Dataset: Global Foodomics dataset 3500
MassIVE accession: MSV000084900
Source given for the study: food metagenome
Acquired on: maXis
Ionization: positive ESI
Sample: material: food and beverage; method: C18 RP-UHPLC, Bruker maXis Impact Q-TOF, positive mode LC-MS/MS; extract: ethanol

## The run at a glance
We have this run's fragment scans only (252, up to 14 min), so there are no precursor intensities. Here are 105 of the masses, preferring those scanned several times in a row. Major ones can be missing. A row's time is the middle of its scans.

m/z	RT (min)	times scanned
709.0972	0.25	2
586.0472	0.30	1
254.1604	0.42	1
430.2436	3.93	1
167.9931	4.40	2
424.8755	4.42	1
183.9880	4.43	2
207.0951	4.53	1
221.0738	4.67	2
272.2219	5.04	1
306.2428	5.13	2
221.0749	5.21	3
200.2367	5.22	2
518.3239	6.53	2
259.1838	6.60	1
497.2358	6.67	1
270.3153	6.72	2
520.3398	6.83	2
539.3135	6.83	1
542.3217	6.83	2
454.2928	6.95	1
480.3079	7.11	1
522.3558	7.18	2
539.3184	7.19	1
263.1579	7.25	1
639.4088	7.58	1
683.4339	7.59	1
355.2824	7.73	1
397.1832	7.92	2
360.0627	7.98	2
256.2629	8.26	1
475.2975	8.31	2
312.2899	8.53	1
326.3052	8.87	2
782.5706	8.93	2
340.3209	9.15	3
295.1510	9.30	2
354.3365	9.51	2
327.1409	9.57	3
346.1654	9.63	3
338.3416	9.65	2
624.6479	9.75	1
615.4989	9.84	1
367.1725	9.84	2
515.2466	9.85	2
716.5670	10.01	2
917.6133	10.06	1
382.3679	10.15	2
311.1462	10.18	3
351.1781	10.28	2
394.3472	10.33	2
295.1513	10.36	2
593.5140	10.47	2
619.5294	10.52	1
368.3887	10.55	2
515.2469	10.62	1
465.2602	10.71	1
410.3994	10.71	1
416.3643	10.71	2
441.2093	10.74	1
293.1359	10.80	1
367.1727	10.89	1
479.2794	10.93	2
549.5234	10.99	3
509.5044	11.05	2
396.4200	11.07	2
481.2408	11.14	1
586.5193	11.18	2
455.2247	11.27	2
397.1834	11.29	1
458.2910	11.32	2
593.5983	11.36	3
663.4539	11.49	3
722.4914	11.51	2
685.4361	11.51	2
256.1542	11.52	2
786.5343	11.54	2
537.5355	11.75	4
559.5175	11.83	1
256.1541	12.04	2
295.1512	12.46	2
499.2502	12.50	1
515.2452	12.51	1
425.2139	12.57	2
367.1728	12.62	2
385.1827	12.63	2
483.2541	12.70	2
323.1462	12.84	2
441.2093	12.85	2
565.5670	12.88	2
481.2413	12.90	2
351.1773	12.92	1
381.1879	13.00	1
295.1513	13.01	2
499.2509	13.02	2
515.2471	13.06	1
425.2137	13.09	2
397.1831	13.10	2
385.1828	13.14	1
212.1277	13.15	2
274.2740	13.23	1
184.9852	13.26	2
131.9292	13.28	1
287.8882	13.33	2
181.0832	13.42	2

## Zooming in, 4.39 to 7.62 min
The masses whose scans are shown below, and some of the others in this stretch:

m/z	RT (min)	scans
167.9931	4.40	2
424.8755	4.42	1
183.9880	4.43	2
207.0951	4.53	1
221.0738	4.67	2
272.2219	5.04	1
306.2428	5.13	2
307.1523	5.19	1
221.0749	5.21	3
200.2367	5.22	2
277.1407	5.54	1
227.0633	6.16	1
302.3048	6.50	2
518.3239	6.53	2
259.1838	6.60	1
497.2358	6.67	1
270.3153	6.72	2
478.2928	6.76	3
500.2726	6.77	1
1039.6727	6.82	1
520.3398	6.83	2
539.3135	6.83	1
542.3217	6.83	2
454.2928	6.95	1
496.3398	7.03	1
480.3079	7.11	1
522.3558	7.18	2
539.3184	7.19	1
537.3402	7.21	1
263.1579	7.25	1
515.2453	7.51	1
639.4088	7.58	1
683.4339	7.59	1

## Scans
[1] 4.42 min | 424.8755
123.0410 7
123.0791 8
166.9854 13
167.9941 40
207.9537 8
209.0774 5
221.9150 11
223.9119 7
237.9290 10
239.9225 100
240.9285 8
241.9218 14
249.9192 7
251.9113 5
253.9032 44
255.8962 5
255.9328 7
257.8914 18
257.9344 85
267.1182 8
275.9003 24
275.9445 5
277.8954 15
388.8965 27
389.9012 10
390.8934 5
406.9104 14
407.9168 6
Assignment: Likely inorganic or metal-containing ion.

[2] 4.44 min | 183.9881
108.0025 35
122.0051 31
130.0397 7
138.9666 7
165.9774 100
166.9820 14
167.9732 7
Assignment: Tentatively 2-hydroxysulfanyl-1,3-benzothiazole, OSc1nc2ccccc2s1 (C7H5NOS2, [M+H]+).
Peaks: m/z 108.0025 C6H4S+•; m/z 122.0051 C6H4NS+; m/z 165.9774 C7H4NS2+
Chance of each structure for C7H5NOS2 [M+H]+: 0.60 2-hydroxysulfanyl-1,3-benzothiazole, OSc1nc2ccccc2s1; 0.40 none of these

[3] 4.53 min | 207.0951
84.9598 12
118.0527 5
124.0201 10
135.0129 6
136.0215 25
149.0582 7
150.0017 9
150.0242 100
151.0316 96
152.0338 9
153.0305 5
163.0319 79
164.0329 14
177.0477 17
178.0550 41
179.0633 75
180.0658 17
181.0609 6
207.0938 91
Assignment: Tentatively N,N-diethyl-1,3-benzothiazol-2-amine, CCN(CC)c1nc2ccccc2s1 (C11H14N2S, [M+H]+). Likely class: Benzothiazoles.
Peaks: m/z 136.0215 C7H6NS+; m/z 150.0242 C7H6N2S+•; m/z 151.0316 C7H7N2S+; m/z 163.0319 C8H7N2S+; m/z 177.0477 C9H9N2S+; m/z 178.0550 C9H10N2S+•; m/z 179.0633 C9H11N2S+; m/z 207.0938 C11H15N2S+ (precursor)
Chance of each structure for C11H14N2S [M+H]+: 0.66 N,N-diethyl-1,3-benzothiazol-2-amine, CCN(CC)c1nc2ccccc2s1; 0.34 none of these

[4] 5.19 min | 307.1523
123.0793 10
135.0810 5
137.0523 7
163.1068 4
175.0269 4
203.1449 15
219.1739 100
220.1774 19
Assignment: Formula candidates: C17H23O5+, score 0.11. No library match.

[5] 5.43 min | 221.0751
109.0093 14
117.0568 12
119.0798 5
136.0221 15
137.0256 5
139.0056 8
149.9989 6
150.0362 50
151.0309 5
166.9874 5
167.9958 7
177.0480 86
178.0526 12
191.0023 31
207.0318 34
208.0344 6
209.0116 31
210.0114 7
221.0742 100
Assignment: Tentatively 2-(4-Morpholinyl)benzothiazole, c1ccc2sc(N3CCOCC3)nc2c1 (C11H12N2OS, [M+H]+). Likely class: Benzothiazoles.
Peaks: m/z 117.0568 C8H7N+•; m/z 136.0221 C7H6NS+; m/z 150.0362 C8H8NS+; m/z 177.0480 C9H9N2S+; m/z 221.0742 C11H13N2OS+ (precursor)
Chance of each structure for C11H12N2OS [M+H]+: 0.61 2-(4-Morpholinyl)benzothiazole, c1ccc2sc(N3CCOCC3)nc2c1; 0.39 none of these

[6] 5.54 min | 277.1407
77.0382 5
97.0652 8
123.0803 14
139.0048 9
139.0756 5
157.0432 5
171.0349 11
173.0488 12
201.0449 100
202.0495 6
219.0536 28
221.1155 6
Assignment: The ion is C14H22NaO4+. This ion alone may not settle the call. Much of the strong signal is not assigned to this ion.

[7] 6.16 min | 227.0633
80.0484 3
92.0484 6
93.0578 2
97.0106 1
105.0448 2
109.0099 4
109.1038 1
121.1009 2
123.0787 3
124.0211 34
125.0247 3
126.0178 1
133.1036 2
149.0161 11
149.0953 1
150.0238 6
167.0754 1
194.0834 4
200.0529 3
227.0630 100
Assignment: Tentatively N-phenyl-1,3-benzothiazol-2-amine, c1ccc(Nc2nc3ccccc3s2)cc1 (C13H10N2S, [M+H]+). Likely class: Benzothiazoles.
Peaks: m/z 80.0484 C5H6N+; m/z 92.0484 C6H6N+; m/z 105.0448 C6H5N2+; m/z 109.0099 C6H5S+; m/z 124.0211 C6H6NS+; m/z 149.0161 C7H5N2S+; m/z 150.0238 C7H6N2S+•; m/z 194.0834 C13H10N2+•; m/z 200.0529 C12H10NS+; m/z 227.0630 C13H11N2S+ (precursor)
Chance of each structure for C13H10N2S [M+H]+: 0.55 N-phenyl-1,3-benzothiazol-2-amine, c1ccc(Nc2nc3ccccc3s2)cc1; 0.45 none of these

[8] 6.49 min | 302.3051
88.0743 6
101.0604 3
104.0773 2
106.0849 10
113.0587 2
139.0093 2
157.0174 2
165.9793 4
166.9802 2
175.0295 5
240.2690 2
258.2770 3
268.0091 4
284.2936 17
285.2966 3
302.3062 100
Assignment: Likely formula C18H39NO2 ([M+H]+, ion C18H40NO2+).

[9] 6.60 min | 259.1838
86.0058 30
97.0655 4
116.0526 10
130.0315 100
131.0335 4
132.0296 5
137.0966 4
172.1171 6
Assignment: Likely formula C13H26N2OS ([M+H]+, ion C13H27N2OS+). Likely class: Oxazinanes.
Peaks: m/z 86.0058 C3H4NS+; m/z 116.0526 C5H10NS+; m/z 130.0315 C5H8NOS+; m/z 137.0966 C9H13O+
Chance of each structure for C13H26N2OS [M+H]+: 0.21 CCCCN(CCCC)C(=S)N1CCOCC1 (in silico); 0.79 none of these

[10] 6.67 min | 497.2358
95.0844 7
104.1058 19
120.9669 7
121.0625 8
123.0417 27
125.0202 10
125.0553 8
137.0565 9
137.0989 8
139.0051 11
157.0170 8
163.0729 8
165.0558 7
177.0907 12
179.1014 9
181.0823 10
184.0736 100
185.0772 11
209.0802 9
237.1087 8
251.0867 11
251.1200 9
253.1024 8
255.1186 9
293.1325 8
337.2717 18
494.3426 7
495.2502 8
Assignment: Low-mass fragments fit 104.1058 C5H14NO+, 95.0844 C7H11+. No formula scored well. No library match.

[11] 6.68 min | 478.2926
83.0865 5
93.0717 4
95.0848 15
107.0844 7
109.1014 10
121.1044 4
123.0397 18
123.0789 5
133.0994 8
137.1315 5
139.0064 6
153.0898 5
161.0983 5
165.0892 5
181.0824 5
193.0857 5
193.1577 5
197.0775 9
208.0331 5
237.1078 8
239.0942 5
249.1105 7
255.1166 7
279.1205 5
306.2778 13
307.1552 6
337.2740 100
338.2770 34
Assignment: Fragments are those of a lysophosphatidylethanolamine. Mass fits LPE 18:2, C23H44NO7P, as [M+H]+. The chain is known only by its carbons and double bonds.
Peaks: m/z 95.0848 C7H11+; m/z 107.0844 C8H11+; m/z 109.1014 C8H13+; m/z 137.1315 C10H17+; m/z 153.0898 C9H13O2+; m/z 193.1577 C13H21O+; m/z 249.1105 C14H17O4+; m/z 306.2778 C20H36NO+; m/z 337.2740 C21H37O3+

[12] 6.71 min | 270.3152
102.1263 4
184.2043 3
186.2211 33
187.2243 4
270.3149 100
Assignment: The ion is C18H40N+. This scan alone may not settle the call.
Peaks: m/z 186.2211 C12H28N+; m/z 270.3149 C18H40N+ (precursor)

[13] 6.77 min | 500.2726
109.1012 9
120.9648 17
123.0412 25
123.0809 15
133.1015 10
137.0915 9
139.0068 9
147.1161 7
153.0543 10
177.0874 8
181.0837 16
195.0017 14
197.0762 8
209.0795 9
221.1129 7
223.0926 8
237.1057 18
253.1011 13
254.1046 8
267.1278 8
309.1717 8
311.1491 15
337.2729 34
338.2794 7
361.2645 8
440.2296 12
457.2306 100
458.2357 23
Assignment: Elutes with scan 11, and the two masses fit one molecule, C23H44NO7P, as [M+H]+ there and [M+Na]+ here. Likely the lipid LPE 18:2 (C23H44NO7P, [M+Na]+). This scan alone may not settle the call.
Peaks: m/z 109.1012 C8H13+; m/z 133.1015 C10H13+; m/z 147.1161 C11H15+; m/z 153.0543 C8H9O3+; m/z 177.0874 C9H14NaO2+; m/z 181.0837 C8H14NaO3+; m/z 195.0017 C3H9NaO6P+; m/z 221.1129 C11H18NaO3+; m/z 223.0926 C10H16NaO4+; m/z 337.2729 C21H37O3+; m/z 457.2306 C21H39NaO7P+

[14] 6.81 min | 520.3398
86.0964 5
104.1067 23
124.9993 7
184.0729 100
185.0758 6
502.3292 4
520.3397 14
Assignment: Fragments are those of a lysophosphatidylcholine. Mass fits LPC 18:2, C26H50NO7P, as [M+H]+. The chain is known only by its carbons and double bonds.
Peaks: m/z 86.0964 C5H12N+; m/z 104.1067 C5H14NO+; m/z 124.9993 C2H6O4P+; m/z 184.0729 C5H15NO4P+; m/z 502.3292 C26H49NO6P+; m/z 520.3397 C26H51NO7P+ (precursor)

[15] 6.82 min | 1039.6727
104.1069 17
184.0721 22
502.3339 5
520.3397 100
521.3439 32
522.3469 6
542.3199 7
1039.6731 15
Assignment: Elutes with scan 14, and together they fit one molecule, C26H50NO7P, as [M+H]+ there and [2M+H]+ here. The ion is then C52H101N2O14P2+.

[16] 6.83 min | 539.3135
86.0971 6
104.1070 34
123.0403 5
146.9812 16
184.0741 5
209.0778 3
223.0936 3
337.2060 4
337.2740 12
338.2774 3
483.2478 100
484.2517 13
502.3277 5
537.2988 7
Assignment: Losses from the precursor: C4H8 to 483.2478. Low-mass fragments fit 104.1070 C5H14NO+, 86.0971 C5H12N+. No formula scored well. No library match.

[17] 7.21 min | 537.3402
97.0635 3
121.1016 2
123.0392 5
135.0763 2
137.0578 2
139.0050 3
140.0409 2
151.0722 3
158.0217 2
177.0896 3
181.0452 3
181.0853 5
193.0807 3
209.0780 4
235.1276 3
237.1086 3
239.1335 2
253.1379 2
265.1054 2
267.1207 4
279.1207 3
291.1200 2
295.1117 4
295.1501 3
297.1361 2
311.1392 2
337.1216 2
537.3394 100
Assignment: Tentative composition C28H50NaO8+. This ion alone may not settle the call.

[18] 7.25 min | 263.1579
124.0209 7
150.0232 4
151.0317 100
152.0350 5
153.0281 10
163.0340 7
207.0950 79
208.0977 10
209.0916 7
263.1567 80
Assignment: Tentatively N,N-dibutyl-1,3-benzothiazol-2-amine, CCCCN(CCCC)c1nc2ccccc2s1 (C15H22N2S, [M+H]+). Likely class: Benzothiazoles.
Peaks: m/z 124.0209 C6H6NS+; m/z 151.0317 C7H7N2S+; m/z 207.0950 C11H15N2S+; m/z 263.1567 C15H23N2S+ (precursor)
Chance of each structure for C15H22N2S [M+H]+: 0.52 N,N-dibutyl-1,3-benzothiazol-2-amine, CCCCN(CCCC)c1nc2ccccc2s1; 0.04 N,N-bis(2-methylpropyl)-1,3-benzothiazol-2-amine, CC(C)CN(CC(C)C)c1nc2ccccc2s1; 0.44 none of these

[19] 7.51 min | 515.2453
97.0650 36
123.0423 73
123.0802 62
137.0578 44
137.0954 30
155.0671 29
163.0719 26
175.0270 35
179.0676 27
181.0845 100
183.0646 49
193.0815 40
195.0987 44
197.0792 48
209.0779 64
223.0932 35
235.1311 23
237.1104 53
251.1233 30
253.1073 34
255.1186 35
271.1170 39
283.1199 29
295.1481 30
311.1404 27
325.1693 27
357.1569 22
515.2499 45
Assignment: Tentative composition C21H35N6O9+. This spectrum alone may not be enough to confirm it.
Peaks: m/z 97.0650 C6H9O+; m/z 137.0954 C9H13O+; m/z 163.0719 C6H7N6+; m/z 179.0676 C6H7N6O+; m/z 181.0845 C10H13O3+; m/z 183.0646 C9H11O4+; m/z 195.0987 C7H11N6O+; m/z 223.0932 C8H11N6O2+; m/z 283.1199 C17H17NO3+•; m/z 295.1481 C11H23N2O7+; m/z 325.1693 C11H25N4O7+; m/z 515.2499 C21H35N6O9+ (precursor)

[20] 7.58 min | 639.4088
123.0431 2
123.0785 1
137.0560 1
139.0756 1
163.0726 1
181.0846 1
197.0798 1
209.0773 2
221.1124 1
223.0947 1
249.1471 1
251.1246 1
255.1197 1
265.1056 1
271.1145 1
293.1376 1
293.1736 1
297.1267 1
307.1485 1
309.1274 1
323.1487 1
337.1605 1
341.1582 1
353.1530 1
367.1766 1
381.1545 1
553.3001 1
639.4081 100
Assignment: Tentative composition C33H60NaO10+. This scan alone may not settle the call.
Peaks: m/z 139.0756 C8H11O2+; m/z 163.0726 C8H12NaO2+; m/z 181.0846 C10H13O3+; m/z 197.0798 C10H13O4+; m/z 249.1471 C15H21O3+; m/z 251.1246 C12H20NaO4+; m/z 255.1197 C11H20NaO5+; m/z 265.1056 C14H17O5+; m/z 271.1145 C11H20NaO6+; m/z 293.1376 C16H21O5+; m/z 293.1736 C17H25O4+; m/z 323.1487 C17H23O6+; m/z 337.1605 C16H26NaO6+; m/z 341.1582 C17H25O7+; m/z 553.3001 C27H46NaO10+; m/z 639.4081 C33H60NaO10+ (precursor)
Chance of each structure for C33H60O10 [M+Na]+: 0.12 Nonoxynol-9, CCCCCCCCCc1ccc(OCCOCCOCCOCCOCCOCCOCCOCCOCCO)cc1; 0.04 CC(C)OC(C)C(=O)C(C)(C)C(C)(C)OCC(=O)C(C)(C)OCCOC(C)(C)C(=O)C(C)OC(C)(C)C(C)(C)C(=O)CO; 0.84 none of these

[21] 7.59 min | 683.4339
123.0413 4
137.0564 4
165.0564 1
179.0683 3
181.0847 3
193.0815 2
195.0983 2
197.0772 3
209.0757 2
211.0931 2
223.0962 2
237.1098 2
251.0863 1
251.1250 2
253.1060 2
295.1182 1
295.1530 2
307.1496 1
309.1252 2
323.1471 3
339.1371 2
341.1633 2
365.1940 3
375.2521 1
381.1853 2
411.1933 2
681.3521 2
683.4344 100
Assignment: Tentatively CCCCCCCCCc1ccc(OCCOCCOCCOCCOCCOCCOCCOCCOCCOCCO)cc1 or a related isomer (C35H64O11, [M+Na]+). This ion alone may not settle the call.
Peaks: m/z 179.0683 C8H12NaO3+; m/z 181.0847 C10H13O3+; m/z 195.0983 C9H16NaO3+; m/z 197.0772 C8H14NaO4+; m/z 211.0931 C9H16NaO4+; m/z 223.0962 C12H15O4+; m/z 251.0863 C20H11+; m/z 251.1250 C12H20NaO4+; m/z 253.1060 C13H17O5+; m/z 295.1182 C15H19O6+; m/z 295.1530 C16H23O5+; m/z 307.1496 C15H24NaO5+; m/z 375.2521 C23H35O4+; m/z 381.1853 C18H30NaO7+; m/z 683.4344 C35H64NaO11+ (precursor)

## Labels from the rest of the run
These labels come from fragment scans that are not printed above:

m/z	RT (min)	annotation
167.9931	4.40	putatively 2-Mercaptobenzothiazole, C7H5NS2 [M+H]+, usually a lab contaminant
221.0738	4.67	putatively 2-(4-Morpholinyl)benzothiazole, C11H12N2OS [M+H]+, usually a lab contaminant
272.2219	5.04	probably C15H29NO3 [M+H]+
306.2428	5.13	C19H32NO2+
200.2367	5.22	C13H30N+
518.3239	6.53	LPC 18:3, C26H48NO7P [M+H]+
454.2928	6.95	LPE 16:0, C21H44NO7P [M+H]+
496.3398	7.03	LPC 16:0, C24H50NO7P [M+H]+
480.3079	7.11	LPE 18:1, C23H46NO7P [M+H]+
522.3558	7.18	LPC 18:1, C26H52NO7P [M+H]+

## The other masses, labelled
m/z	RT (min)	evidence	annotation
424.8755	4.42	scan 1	probably an inorganic or metal-containing ion
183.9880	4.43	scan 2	tentatively 2-hydroxysulfanyl-1,3-benzothiazole, C7H5NOS2 [M+H]+, usually a lab contaminant
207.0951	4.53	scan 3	tentatively N,N-diethyl-1,3-benzothiazol-2-amine, C11H14N2S [M+H]+, usually a lab contaminant
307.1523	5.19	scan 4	unassigned
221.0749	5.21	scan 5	tentatively 2-(4-Morpholinyl)benzothiazole, C11H12N2OS [M+H]+, usually a lab contaminant
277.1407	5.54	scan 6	probably C14H22NaO4+ (the spectrum may be mixed)
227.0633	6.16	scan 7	tentatively N-phenyl-1,3-benzothiazol-2-amine, C13H10N2S [M+H]+, usually a lab contaminant
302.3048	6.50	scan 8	probably C18H39NO2 [M+H]+
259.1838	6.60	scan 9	probably C13H26N2OS [M+H]+
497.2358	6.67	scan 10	unassigned
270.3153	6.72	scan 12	probably C18H40N+
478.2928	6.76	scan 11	LPE 18:2, C23H44NO7P [M+H]+
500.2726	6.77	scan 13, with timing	probably [M+Na]+ of the molecule that gives 478.2928 (LPE 18:2)
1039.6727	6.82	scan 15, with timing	probably [2M+H]+ of the molecule that gives 520.3398 (LPC 18:2)
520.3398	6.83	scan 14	LPC 18:2, C26H50NO7P [M+H]+
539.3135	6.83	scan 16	unassigned
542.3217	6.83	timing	probably [M+Na]+ of the molecule that gives 520.3398 (LPC 18:2)
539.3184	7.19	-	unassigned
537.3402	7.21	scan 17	tentatively C28H50NaO8+
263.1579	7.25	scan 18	tentatively N,N-dibutyl-1,3-benzothiazol-2-amine, C15H22N2S [M+H]+, usually a lab contaminant
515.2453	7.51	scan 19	tentatively C21H35N6O9+
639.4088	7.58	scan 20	tentatively C33H60NaO10+
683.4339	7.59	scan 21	tentatively CCCCCCCCCc1ccc(OCCOCCOCCOCCOCCOCCOCCOCCOCCOCCO)cc1 or an isomer, C35H64O11 [M+Na]+, usually a lab contaminant

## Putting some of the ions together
- At 6.76 min, 2 masses probably come from one molecule, LPE 18:2 (C23H44NO7P): 478.2928 [M+H]+ and 500.2726 [M+Na]+.
- At 6.83 min, 3 masses probably come from one molecule, LPC 18:2 (C26H50NO7P): 520.3398 [M+H]+, 542.3217 [M+Na]+ and 1039.6727 [2M+H]+.